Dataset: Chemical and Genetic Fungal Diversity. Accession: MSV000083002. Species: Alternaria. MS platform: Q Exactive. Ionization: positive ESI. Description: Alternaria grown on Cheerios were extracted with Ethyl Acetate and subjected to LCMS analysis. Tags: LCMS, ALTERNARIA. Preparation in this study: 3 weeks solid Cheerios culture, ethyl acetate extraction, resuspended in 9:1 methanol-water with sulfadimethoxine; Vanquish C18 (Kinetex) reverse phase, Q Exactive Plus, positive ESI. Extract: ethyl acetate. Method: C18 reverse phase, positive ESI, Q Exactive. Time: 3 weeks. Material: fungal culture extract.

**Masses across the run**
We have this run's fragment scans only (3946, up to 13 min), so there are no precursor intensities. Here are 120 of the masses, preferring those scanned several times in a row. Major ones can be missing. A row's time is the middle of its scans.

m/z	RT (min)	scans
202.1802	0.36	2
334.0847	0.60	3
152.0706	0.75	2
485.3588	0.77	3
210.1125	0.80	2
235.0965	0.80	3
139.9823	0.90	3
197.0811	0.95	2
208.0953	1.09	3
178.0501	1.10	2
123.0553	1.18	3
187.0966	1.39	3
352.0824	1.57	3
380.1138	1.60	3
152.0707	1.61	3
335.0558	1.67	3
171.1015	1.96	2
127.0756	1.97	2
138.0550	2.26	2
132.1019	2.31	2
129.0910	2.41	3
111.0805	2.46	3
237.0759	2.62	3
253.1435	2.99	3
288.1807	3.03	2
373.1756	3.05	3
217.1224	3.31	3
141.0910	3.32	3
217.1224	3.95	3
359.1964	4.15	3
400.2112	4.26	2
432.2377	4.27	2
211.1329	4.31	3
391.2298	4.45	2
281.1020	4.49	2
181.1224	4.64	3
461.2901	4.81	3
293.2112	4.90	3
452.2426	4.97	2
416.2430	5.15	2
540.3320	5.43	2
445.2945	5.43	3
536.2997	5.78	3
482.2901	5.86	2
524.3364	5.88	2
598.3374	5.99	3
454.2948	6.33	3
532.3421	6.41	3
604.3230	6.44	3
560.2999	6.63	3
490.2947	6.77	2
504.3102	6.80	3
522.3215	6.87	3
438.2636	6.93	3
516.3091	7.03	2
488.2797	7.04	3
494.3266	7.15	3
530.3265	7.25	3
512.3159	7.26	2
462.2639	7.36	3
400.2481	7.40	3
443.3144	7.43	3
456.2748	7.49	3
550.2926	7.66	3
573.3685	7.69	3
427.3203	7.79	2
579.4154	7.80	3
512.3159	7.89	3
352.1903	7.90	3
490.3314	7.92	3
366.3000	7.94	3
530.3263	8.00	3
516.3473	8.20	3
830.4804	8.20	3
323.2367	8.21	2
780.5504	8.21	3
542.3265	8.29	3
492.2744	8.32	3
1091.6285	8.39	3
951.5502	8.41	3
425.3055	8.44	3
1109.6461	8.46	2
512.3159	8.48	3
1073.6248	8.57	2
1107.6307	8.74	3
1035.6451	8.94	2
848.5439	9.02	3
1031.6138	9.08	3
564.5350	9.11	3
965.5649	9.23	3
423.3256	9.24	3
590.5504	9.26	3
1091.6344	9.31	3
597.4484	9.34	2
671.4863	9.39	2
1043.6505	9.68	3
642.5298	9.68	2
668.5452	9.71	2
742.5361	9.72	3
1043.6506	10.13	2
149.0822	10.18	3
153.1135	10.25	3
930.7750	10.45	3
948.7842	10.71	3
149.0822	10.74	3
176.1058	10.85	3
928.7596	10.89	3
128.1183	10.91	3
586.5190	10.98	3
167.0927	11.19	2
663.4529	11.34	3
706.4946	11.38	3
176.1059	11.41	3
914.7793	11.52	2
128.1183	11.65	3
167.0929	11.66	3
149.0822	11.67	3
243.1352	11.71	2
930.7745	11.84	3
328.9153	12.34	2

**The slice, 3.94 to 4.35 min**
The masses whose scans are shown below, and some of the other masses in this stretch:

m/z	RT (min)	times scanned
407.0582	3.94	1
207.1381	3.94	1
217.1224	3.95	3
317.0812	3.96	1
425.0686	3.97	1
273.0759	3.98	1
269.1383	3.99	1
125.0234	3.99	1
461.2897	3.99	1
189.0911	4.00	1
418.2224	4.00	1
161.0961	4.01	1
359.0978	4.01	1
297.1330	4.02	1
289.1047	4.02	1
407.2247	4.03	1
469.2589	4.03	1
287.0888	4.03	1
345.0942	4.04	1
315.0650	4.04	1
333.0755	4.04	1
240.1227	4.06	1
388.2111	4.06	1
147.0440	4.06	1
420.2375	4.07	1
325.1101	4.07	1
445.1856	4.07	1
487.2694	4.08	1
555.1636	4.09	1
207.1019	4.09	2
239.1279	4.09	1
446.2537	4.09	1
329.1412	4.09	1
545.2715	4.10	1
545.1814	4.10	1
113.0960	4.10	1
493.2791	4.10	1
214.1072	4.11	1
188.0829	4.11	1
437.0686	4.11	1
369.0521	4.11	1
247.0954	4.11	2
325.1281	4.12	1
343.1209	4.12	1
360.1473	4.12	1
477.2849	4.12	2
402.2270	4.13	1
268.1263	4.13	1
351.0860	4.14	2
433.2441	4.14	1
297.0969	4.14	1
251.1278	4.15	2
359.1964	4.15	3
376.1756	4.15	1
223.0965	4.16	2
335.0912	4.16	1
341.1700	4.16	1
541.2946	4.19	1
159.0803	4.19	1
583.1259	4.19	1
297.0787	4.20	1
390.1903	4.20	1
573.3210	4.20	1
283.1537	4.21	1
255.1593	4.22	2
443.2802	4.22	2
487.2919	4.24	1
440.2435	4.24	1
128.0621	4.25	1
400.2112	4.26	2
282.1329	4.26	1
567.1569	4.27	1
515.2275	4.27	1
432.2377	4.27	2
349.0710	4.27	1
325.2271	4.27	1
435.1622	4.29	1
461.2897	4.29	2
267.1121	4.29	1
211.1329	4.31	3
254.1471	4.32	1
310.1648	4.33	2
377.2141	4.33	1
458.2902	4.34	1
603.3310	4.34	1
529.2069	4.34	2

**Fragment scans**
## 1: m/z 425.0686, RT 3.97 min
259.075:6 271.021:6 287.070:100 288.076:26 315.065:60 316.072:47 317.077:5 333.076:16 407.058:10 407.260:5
Mass differences fit H2O to 407.058. Formula: undetermined. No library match.

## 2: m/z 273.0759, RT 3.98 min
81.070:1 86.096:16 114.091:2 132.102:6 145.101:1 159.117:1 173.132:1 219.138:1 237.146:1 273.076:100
Fragments with one fitting formula: 132.102 C6H14NO2+, 114.091 C6H12NO+, 86.096 C5H12N+. Commonly read as 86.096 (leucine or isoleucine immonium), though other structures fit. Formula: undetermined. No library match.

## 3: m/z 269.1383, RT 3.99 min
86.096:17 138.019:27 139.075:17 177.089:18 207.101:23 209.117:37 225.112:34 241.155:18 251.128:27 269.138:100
Mass differences fit H2O to 251.128, C2H4O2 to 209.117. Fragments with one fitting formula: 86.096 C5H12N+. Commonly read as 86.096 (leucine or isoleucine immonium), though other structures fit. Formula: undetermined. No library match.

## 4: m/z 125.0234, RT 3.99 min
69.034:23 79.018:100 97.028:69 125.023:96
Ion formula C6H5O3+; adduct and structure open.
Assigned peaks: 125.023 C6H5O3+ precursor | 97.028 C5H5O2+ (CO lost) | 79.018 C5H3O+ (CH2O2 lost) | 69.034 C4H5O+ (C2O2 lost)

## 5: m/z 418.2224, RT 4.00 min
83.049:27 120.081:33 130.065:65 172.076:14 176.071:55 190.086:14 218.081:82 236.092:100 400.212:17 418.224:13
Ion formula C23H32NO6+; adduct and structure open. Class: Carboxylic acids and derivatives.
Assigned peaks: 418.224 C23H32NO6+ precursor | 400.212 C23H30NO5+ (H2O lost) | 236.092 C12H14NO4+ (C11H18O2 lost) | 218.081 C12H12NO3+ | 190.086 C11H12NO2+ | 176.071 C10H10NO2+ | 172.076 C11H10NO+ | 130.065 C9H8N+ | 120.081 C8H10N+ | 83.049 C5H7O+

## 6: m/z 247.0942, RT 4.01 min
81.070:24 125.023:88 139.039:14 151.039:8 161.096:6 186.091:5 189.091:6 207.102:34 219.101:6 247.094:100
Ion formula C12H16NaO4+; adduct and structure open. This ion alone may not settle the call.
Assigned peaks: 247.094 C12H16NaO4+ precursor | 207.102 C12H15O3+ (HNaO lost) | 189.091 C12H13O2+ | 161.096 C11H13O+ (CH3NaO3 lost) | 151.039 C8H7O3+ (C4H9NaO lost) | 139.039 C7H7O3+ (C5H9NaO lost) | 125.023 C6H5O3+ (C6H11NaO lost) | 81.070 C6H9+ (C6H7NaO4 lost)

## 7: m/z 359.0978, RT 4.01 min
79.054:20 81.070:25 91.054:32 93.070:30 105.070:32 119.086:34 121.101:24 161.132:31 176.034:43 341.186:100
Fragments with one fitting formula: 119.086 C9H11+, 105.070 C8H9+, 93.070 C7H9+, 91.054 C7H7+, 81.070 C6H9+, 79.054 C6H7+. Commonly read as 91.054 (benzyl or tropylium), though other structures fit. Formula: undetermined. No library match.

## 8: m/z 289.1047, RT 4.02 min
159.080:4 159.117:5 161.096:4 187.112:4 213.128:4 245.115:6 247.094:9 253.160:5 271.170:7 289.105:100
Mass differences fit C2H2O to 247.094, CO2 to 245.115. Fragments with one fitting formula: 159.117 C12H15+. Formula: undetermined. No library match.

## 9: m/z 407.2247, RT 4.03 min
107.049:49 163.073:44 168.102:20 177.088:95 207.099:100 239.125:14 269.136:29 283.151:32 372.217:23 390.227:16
C15H31N6O7+; most likely C15H30N6O7 as [M+H]+. No structure assigned.
Assigned peaks: 207.099 C8H11N6O+ | 177.088 C7H9N6+ | 168.102 C9H14NO2+ | 163.073 C6H7N6+ | 107.049 C7H7O+
Structure candidates for C15H30N6O7 [M+H]+, most likely first: COCOCN(COC)c1nc(N(CO)COC)nc(N(COC)COC)n1 (0.49) | none of these (0.51)

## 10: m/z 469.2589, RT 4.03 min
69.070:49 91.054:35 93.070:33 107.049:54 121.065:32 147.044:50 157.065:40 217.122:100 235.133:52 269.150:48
Ion formula probably C28H37O6+.
Assigned peaks: 235.133 C14H19O3+ | 217.122 C14H17O2+ | 157.065 C11H9O+ | 147.044 C9H7O2+ | 121.065 C8H9O+ | 107.049 C7H7O+ | 93.070 C7H9+ | 91.054 C7H7+ | 69.070 C5H9+

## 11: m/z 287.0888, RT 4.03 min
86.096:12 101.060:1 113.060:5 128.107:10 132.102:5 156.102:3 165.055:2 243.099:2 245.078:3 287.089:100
Mass differences fit C2H2O to 245.078, CO2 to 243.099. Fragments with one fitting formula: 156.102 C8H14NO2+, 132.102 C6H14NO2+, 128.107 C7H14NO+, 113.060 C6H9O2+, 101.060 C5H9O2+, 86.096 C5H12N+. Commonly read as 86.096 (leucine or isoleucine immonium), though other structures fit. Candidate ion formulas, none certain: C12H19N2O2S2+, score 0.08. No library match.

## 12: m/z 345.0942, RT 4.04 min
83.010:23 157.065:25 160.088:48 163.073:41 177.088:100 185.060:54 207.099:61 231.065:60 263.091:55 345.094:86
C16H18NaO7+; most likely C16H18O7 as [M+Na]+. No structure assigned. A better scan would help confirm this.
Assigned peaks: 345.094 C16H18NaO7+ precursor | 263.091 C14H15O5+ (C2H3NaO2 lost) | 231.065 C13H11O4+ (C3H7NaO3 lost) | 185.060 C12H9O2+ (C4H9NaO5 lost) | 177.088 C9H14NaO2+ (C7H4O5 lost) | 163.073 C8H12NaO2+ (C8H6O5 lost) | 160.088 C11H12O+• | 157.065 C11H9O+ (C5H9NaO6 lost) | 83.010 C2H4NaO2+

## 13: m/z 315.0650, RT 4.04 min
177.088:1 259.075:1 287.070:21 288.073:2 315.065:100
Ion formula probably C20H11O4+.
Assigned peaks: 315.065 C20H11O4+ precursor | 287.070 C19H11O3+ (CO lost) | 259.075 C18H11O2+ (C2O2 lost)
Structure candidates for C20H10O4 [M+H]+, most likely first: 6-(5,8-dioxonaphthalen-2-yl)naphthalene-1,4-dione, O=C1C=CC(=O)c2cc(-c3ccc4c(c3)C(=O)C=CC4=O)ccc21 (0.25) | O=C1C=CC(=O)c2c1cccc2-c1cccc2c1C(=O)C=CC2=O (in silico) (0.05) | O=C1C=CC(=O)c2cc(-c3cccc4c3C(=O)C=CC4=O)ccc21 (0.03) | none of these (0.67)

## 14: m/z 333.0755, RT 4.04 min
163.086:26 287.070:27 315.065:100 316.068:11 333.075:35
C20H13O5+; most likely C20H12O5 as [M+H]+. No structure assigned.
Assigned peaks: 333.075 C20H13O5+ precursor | 315.065 C20H11O4+ (H2O lost) | 287.070 C19H11O3+ (CH2O2 lost)
Structure candidates for C20H12O5 [M+H]+, most likely first: 1,4,9-trihydroxy-1,2-dihydroperylene-3,10-dione, O=c1ccc2c3c(c4ccc(O)c5c(=O)ccc2c45)C(O)CC(O)=c13 (0.07) | O=C1C=CC2=C3c4cccc(O)c4C(=O)C(O)C3c3ccc(O)c1c32 (in silico) (0.03) | none of these (0.90)

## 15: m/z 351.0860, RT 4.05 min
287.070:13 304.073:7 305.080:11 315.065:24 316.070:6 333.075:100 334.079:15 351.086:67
C20H15O6+; most likely C20H14O6 as [M+H]+. No structure assigned.
Assigned peaks: 351.086 C20H15O6+ precursor | 333.075 C20H13O5+ (H2O lost) | 315.065 C20H11O4+ (2 H2O lost) | 305.080 C19H13O4+ (CH2O2 lost) | 287.070 C19H11O3+ (CH2O2 + H2O lost)
Structure candidates for C20H14O6 [M+H]+, most likely first: 4,7,8,9,10-pentahydroxy-8,9-dihydro-7H-perylen-3-one, O=C1C=Cc2c3ccc(O)c4c3c(c3ccc(O)c1c23)C(O)C(O)C4O (0.23) | Stemphyltoxin II, O=C1CCC2(O)c3c(ccc(O)c31)-c1ccc(O)c3c1C2C1OC1C3=O (0.20) | Alteichin, O=C1CC(O)C2c3c(ccc(O)c31)-c1ccc(O)c3c1C2(O)C=CC3=O (0.16) | none of these (0.41)

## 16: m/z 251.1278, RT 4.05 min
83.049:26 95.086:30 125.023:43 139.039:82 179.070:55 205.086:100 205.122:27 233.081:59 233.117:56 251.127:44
C14H19O4+; most likely C14H18O4 as [M+H]+. No structure assigned. A better scan would help confirm this.
Assigned peaks: 251.127 C14H19O4+ precursor | 233.117 C14H17O3+ (H2O lost) | 205.122 C13H17O2+ (CH2O2 lost) | 205.086 C12H13O3+ (C2H6O lost) | 179.070 C10H11O3+ (C4H8O lost) | 139.039 C7H7O3+ (C7H12O lost) | 125.023 C6H5O3+ (C8H14O lost) | 95.086 C7H11+ (C7H8O4 lost) | 83.049 C5H7O+ (C9H12O3 lost)

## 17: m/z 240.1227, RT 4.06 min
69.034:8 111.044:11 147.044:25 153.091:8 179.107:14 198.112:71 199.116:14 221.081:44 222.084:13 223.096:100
Ion formula C12H18NO4+; adduct and structure open. A better scan would help confirm this.
Assigned peaks: 223.096 C12H15O4+ (NH3 lost) | 198.112 C10H16NO3+ (C2H2O lost) | 179.107 C11H15O2+ (CH3NO2 lost) | 153.091 C9H13O2+ (C3H5NO2 lost) | 147.044 C9H7O2+ | 111.044 C6H7O2+ (C6H11NO2 lost) | 69.034 C4H5O+ (C8H13NO3 lost)

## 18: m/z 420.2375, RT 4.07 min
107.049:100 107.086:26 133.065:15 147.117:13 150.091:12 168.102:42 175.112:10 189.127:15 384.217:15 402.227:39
C23H34NO6+; most likely C23H33NO6 as [M+H]+. No structure assigned.
Assigned peaks: 402.227 C23H32NO5+ (H2O lost) | 384.217 C23H30NO4+ (2 H2O lost) | 189.127 C13H17O+ | 175.112 C12H15O+ | 168.102 C9H14NO2+ | 150.091 C9H12NO+ | 133.065 C9H9O+ | 107.086 C8H11+ | 107.049 C7H7O+

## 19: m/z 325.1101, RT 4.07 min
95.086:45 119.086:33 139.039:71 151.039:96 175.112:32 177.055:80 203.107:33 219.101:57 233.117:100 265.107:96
Ion formula probably C16H21O5S+.
Assigned peaks: 265.107 C14H17O5+ (C2H4S lost) | 233.117 C14H17O3+ (C2H4O2S lost) | 219.101 C13H15O3+ (C3H6O2S lost) | 203.107 C13H15O2+ (C3H6O3S lost) | 177.055 C10H9O3+ (C6H12O2S lost) | 175.112 C12H15O+ (C4H6O4S lost) | 151.039 C8H7O3+ (C8H14O2S lost) | 139.039 C7H7O3+ (C9H14O2S lost) | 119.086 C9H11+ | 95.086 C7H11+

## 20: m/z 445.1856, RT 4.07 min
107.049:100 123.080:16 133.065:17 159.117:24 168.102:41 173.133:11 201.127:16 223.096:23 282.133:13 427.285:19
Ion formula probably C24H29O8+.
Assigned peaks: 223.096 C12H15O4+ | 201.127 C14H17O+ | 173.133 C13H17+ | 159.117 C12H15+ | 133.065 C9H9O+ | 123.080 C8H11O+ | 107.049 C7H7O+

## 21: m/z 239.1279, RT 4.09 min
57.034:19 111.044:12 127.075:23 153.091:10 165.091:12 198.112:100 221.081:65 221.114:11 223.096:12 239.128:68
C13H19O4+; most likely C13H18O4 as [M+H]+. No structure assigned.

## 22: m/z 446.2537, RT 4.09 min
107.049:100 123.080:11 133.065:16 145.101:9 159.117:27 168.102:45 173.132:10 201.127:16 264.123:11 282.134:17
C25H36NO6+; most likely C25H35NO6 as [M+H]+. No structure assigned.
Assigned peaks: 282.134 C14H20NO5+ (C11H16O lost) | 264.123 C14H18NO4+ (C11H18O2 lost) | 201.127 C14H17O+ | 173.132 C13H17+ | 168.102 C9H14NO2+ | 159.117 C12H15+ | 145.101 C11H13+ | 133.065 C9H9O+ | 123.080 C8H11O+ | 107.049 C7H7O+

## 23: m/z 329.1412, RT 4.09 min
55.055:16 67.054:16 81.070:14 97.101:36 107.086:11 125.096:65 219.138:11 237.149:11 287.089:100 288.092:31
Fragments with one fitting formula: 125.096 C8H13O+, 107.086 C8H11+, 97.101 C7H13+, 81.070 C6H9+, 67.054 C5H7+, 55.055 C4H7+. Formula: undetermined. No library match.

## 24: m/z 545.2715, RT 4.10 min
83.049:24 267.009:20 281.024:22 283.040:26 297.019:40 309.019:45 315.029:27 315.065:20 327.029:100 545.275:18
Ion formula C28H42NaO9+; adduct and structure open. A better scan would help confirm this.

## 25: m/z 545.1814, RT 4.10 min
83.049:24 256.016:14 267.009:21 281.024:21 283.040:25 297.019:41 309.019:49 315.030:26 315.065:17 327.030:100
Fragments with one fitting formula: 83.049 C5H7O+. Formula: undetermined. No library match.

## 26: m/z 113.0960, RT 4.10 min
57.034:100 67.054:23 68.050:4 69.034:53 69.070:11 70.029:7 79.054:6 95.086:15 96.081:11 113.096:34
C7H13O+; most likely C7H12O as [M+H]+. No structure assigned.
Assigned peaks: 113.096 C7H13O+ precursor | 95.086 C7H11+ (H2O lost) | 79.054 C6H7+ | 69.070 C5H9+ (C2H4O lost) | 69.034 C4H5O+ (C3H8 lost) | 67.054 C5H7+ (C2H6O lost) | 57.034 C3H5O+ (C4H8 lost)
Structure candidates for C7H12O [M+H]+, most likely first: 4-Heptenal, CCC=CCCC=O (0.25) | 1,6-Heptadien-4-ol, C=CCC(O)CC=C (0.04) | none of these (0.71)

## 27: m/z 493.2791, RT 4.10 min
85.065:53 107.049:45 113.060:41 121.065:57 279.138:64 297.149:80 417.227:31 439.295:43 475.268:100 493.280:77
C27H41O8+; most likely C27H40O8 as [M+H]+. No structure assigned. Class: Steroids and steroid derivatives.
Assigned peaks: 493.280 C27H41O8+ precursor | 475.268 C27H39O7+ (H2O lost) | 417.227 C24H33O6+ (C3H8O2 lost) | 121.065 C8H9O+ | 113.060 C6H9O2+ | 107.049 C7H7O+ | 85.065 C5H9O+

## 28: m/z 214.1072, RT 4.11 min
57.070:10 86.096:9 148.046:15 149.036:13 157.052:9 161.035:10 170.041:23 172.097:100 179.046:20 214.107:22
C10H16NO4+; most likely C10H15NO4 as [M+H]+. No structure assigned.
Assigned peaks: 214.107 C10H16NO4+ precursor | 172.097 C8H14NO3+ (C2H2O lost) | 86.096 C5H12N+ (C5H4O4 lost) | 57.070 C4H9+ (C6H7NO4 lost)

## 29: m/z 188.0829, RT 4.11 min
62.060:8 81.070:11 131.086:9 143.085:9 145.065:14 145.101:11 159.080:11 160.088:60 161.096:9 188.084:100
Mass differences fit CO to 160.088. Fragments with one fitting formula: 143.085 C11H11+, 131.086 C10H11+, 81.070 C6H9+, 62.060 C2H8NO+. Formula: undetermined. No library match.

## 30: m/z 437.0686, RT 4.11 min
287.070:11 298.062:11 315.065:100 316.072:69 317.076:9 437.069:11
Candidate ion formulas, none certain: C15H21N2O9S2+, score 0.16. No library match.

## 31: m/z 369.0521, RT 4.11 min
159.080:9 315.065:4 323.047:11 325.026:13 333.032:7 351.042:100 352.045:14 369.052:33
C20H14ClO5+; most likely C20H13ClO5 as [M+H]+. No structure assigned.
Assigned peaks: 369.052 C20H14ClO5+ precursor | 351.042 C20H12ClO4+ (H2O lost) | 333.032 C20H10ClO3+ (2 H2O lost) | 325.026 C18H10ClO4+ (C2H4O lost) | 323.047 C19H12ClO3+ (CH2O2 lost) | 315.065 C20H11O4+
Structure candidates for C20H13ClO5 [M+H]+, most likely first: Altertromin B, O=C1C=Cc2c3c4c(c(O)ccc4c4ccc(O)c1c24)C(O)C(Cl)C3O (0.22) | none of these (0.78)

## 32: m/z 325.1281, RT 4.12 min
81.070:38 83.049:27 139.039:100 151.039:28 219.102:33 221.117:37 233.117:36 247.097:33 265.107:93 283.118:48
C16H21O7+; most likely C16H20O7 as [M+H]+. No structure assigned.
Assigned peaks: 283.118 C14H19O6+ (C2H2O lost) | 265.107 C14H17O5+ (C2H4O2 lost) | 247.097 C14H15O4+ (C2H6O3 lost) | 233.117 C14H17O3+ (C2H4O4 lost) | 221.117 C13H17O3+ (C3H4O4 lost) | 219.102 C13H15O3+ (C3H6O4 lost) | 151.039 C8H7O3+ (C8H14O4 lost) | 139.039 C7H7O3+ (C9H14O4 lost) | 83.049 C5H7O+ | 81.070 C6H9+

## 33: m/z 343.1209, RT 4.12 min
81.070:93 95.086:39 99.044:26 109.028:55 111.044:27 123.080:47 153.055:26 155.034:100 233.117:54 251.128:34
C16H23O6S+; most likely C16H22O6S as [M+H]+. No structure assigned.
Assigned peaks: 251.128 C14H19O4+ (C2H4O2S lost) | 233.117 C14H17O3+ (C2H6O3S lost) | 155.034 C7H7O4+ (C9H16O2S lost) | 153.055 C8H9O3+ (C8H14O3S lost) | 123.080 C8H11O+ | 111.044 C6H7O2+ | 109.028 C6H5O2+ | 99.044 C5H7O2+ | 95.086 C7H11+ | 81.070 C6H9+

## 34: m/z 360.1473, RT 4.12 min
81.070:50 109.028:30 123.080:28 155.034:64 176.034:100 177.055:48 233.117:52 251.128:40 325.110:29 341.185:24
Elutes with scan 33, and the two masses fit one molecule, C16H22O6S, as [M+H]+ there and [M+NH4]+ here. The ion is then C16H26NO6S+.
Assigned peaks: 325.110 C16H21O5S+ (H2O + NH3 lost) | 251.128 C14H19O4+ (C2H7NO2S lost) | 233.117 C14H17O3+ | 177.055 C10H9O3+ | 176.034 C9H6NO3+ | 155.034 C7H7O4+ | 123.080 C8H11O+ | 109.028 C6H5O2+ | 81.070 C6H9+

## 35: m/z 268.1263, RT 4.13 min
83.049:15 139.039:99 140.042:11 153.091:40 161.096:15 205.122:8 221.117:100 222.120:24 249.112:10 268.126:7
Fragments with one fitting formula: 83.049 C5H7O+. Formula: undetermined. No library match.

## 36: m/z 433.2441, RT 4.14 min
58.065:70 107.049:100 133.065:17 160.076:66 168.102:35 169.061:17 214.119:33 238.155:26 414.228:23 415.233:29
C22H33N4O5+; most likely C22H32N4O5 as [M+H]+. No structure assigned. Class: Carboxylic acids and derivatives. A better scan would help confirm this.
Assigned peaks: 415.233 C22H31N4O4+ (H2O lost) | 238.155 C12H20N3O2+ (C10H13NO3 lost) | 214.119 C9H16N3O3+ | 169.061 C7H9N2O3+ | 168.102 C9H14NO2+ | 160.076 C10H10NO+ | 133.065 C9H9O+ | 107.049 C7H7O+ | 58.065 C3H8N+
Structure candidates for C22H32N4O5 [M+H]+, most likely first: CC(C)CC1NC(=O)C(C)N(C)C(=O)CNC(=O)C(C(O)c2ccccc2)N(C)C1=O (0.34) | CC(C)CC1NC(=O)CNC(=O)C(C)N(C)C(=O)C(C(O)c2ccccc2)N(C)C1=O (0.04) | none of these (0.62)

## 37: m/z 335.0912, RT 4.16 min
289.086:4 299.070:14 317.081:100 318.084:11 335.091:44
Ion formula C20H15O5+; adduct and structure open.
Assigned peaks: 335.091 C20H15O5+ precursor | 317.081 C20H13O4+ (H2O lost) | 299.070 C20H11O3+ (2 H2O lost) | 289.086 C19H13O3+ (CH2O2 lost)

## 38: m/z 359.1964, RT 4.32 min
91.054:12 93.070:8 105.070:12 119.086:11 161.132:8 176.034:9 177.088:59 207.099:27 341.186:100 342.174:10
C20H27N2O4+; most likely C20H26N2O4 as [M+H]+. No structure assigned.
Assigned peaks: 341.186 C20H25N2O3+ (H2O lost) | 176.034 C9H6NO3+ (C11H21NO lost) | 161.132 C12H17+ (C8H10N2O4 lost) | 119.086 C9H11+ | 105.070 C8H9+ | 93.070 C7H9+ | 91.054 C7H7+

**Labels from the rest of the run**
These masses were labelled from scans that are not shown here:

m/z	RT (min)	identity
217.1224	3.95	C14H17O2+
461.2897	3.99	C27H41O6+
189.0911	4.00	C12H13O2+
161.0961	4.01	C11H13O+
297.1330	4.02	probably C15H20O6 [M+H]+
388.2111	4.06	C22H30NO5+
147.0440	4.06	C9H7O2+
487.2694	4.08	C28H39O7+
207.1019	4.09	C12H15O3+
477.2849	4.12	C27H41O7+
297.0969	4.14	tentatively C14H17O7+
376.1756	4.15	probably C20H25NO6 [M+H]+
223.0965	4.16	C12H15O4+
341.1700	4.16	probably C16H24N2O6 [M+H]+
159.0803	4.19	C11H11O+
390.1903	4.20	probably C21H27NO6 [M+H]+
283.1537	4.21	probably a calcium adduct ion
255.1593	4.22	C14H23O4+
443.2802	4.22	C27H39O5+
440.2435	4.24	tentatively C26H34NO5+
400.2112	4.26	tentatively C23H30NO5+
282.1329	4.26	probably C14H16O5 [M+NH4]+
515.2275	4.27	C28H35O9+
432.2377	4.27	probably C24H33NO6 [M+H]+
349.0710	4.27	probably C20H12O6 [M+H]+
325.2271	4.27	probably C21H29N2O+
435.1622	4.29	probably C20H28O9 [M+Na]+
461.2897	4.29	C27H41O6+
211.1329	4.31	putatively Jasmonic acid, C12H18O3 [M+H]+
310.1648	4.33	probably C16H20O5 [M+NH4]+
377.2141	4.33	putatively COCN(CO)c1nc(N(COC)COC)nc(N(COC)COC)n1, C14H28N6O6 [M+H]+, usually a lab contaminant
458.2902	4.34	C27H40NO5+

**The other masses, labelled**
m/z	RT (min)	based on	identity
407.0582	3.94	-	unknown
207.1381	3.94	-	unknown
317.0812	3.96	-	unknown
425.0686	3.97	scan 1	unknown
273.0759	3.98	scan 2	unknown
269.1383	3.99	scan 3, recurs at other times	unknown (perhaps background, or a peak's tail)
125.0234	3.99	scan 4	C6H5O3+
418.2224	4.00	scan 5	C23H32NO6+
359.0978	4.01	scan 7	unknown
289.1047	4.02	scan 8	unknown
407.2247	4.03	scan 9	probably C15H30N6O7 [M+H]+
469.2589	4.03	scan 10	tentatively C28H37O6+
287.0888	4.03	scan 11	unknown
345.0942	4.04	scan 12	probably C16H18O7 [M+Na]+
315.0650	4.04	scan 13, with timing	probably [M+H-H2O]+ of the molecule that gives 333.0755 (C20H12O5)
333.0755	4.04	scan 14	probably C20H12O5 [M+H]+
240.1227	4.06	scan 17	probably C12H18NO4+
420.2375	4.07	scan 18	probably C23H33NO6 [M+H]+
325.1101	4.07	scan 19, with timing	probably [M+H-H2O]+ of the molecule that gives 343.1209 (C16H22O6S)
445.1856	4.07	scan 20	tentatively C24H29O8+
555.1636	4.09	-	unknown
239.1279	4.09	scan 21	probably C13H18O4 [M+H]+
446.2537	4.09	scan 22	probably C25H35NO6 [M+H]+
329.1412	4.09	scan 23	unknown
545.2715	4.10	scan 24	probably C28H42NaO9+
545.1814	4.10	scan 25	unknown
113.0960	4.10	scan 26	probably C7H12O [M+H]+
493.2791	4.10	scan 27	probably C27H40O8 [M+H]+
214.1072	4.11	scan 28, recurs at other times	probably C10H15NO4 [M+H]+ (perhaps background, or a peak's tail)
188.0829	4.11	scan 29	unknown
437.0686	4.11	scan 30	unknown
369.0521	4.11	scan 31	probably C20H13ClO5 [M+H]+
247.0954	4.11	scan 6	probably C12H16NaO4+
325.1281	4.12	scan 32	probably C16H20O7 [M+H]+
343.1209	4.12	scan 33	probably C16H22O6S [M+H]+
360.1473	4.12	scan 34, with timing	probably [M+NH4]+ of the molecule that gives 343.1209 (C16H22O6S)
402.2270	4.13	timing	probably [M+H-H2O]+ of the molecule that gives 420.2375 (C23H33NO6)
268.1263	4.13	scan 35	unknown
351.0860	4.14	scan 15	probably C20H14O6 [M+H]+
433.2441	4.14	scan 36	probably C22H32N4O5 [M+H]+
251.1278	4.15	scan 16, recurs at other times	probably C14H18O4 [M+H]+ (perhaps background, or a peak's tail)
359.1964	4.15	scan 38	probably C20H26N2O4 [M+H]+
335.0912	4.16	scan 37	C20H15O5+
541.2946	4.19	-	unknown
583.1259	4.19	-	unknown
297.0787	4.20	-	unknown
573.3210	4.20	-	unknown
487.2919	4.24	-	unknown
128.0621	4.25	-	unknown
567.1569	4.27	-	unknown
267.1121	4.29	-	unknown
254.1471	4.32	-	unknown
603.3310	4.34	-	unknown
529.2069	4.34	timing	probably [2M+H]+ of the molecule that gives 282.1329 (C14H16O5)

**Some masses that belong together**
- At 4.04 min, 2 masses probably come from one molecule, C20H12O5: 333.0755 [M+H]+ and 315.0650 [M+H-H2O]+.
- At 4.07 min, 2 masses probably come from one molecule, C23H33NO6: 420.2375 [M+H]+ and 402.2270 [M+H-H2O]+.
- At 4.12 min, 3 masses probably come from one molecule, C16H22O6S: 343.1209 [M+H]+, 360.1473 [M+NH4]+ and 325.1101 [M+H-H2O]+.
- At 4.26 min, 2 masses probably come from one molecule, C14H16O5: 282.1329 [M+NH4]+ and 529.2069 [2M+H]+.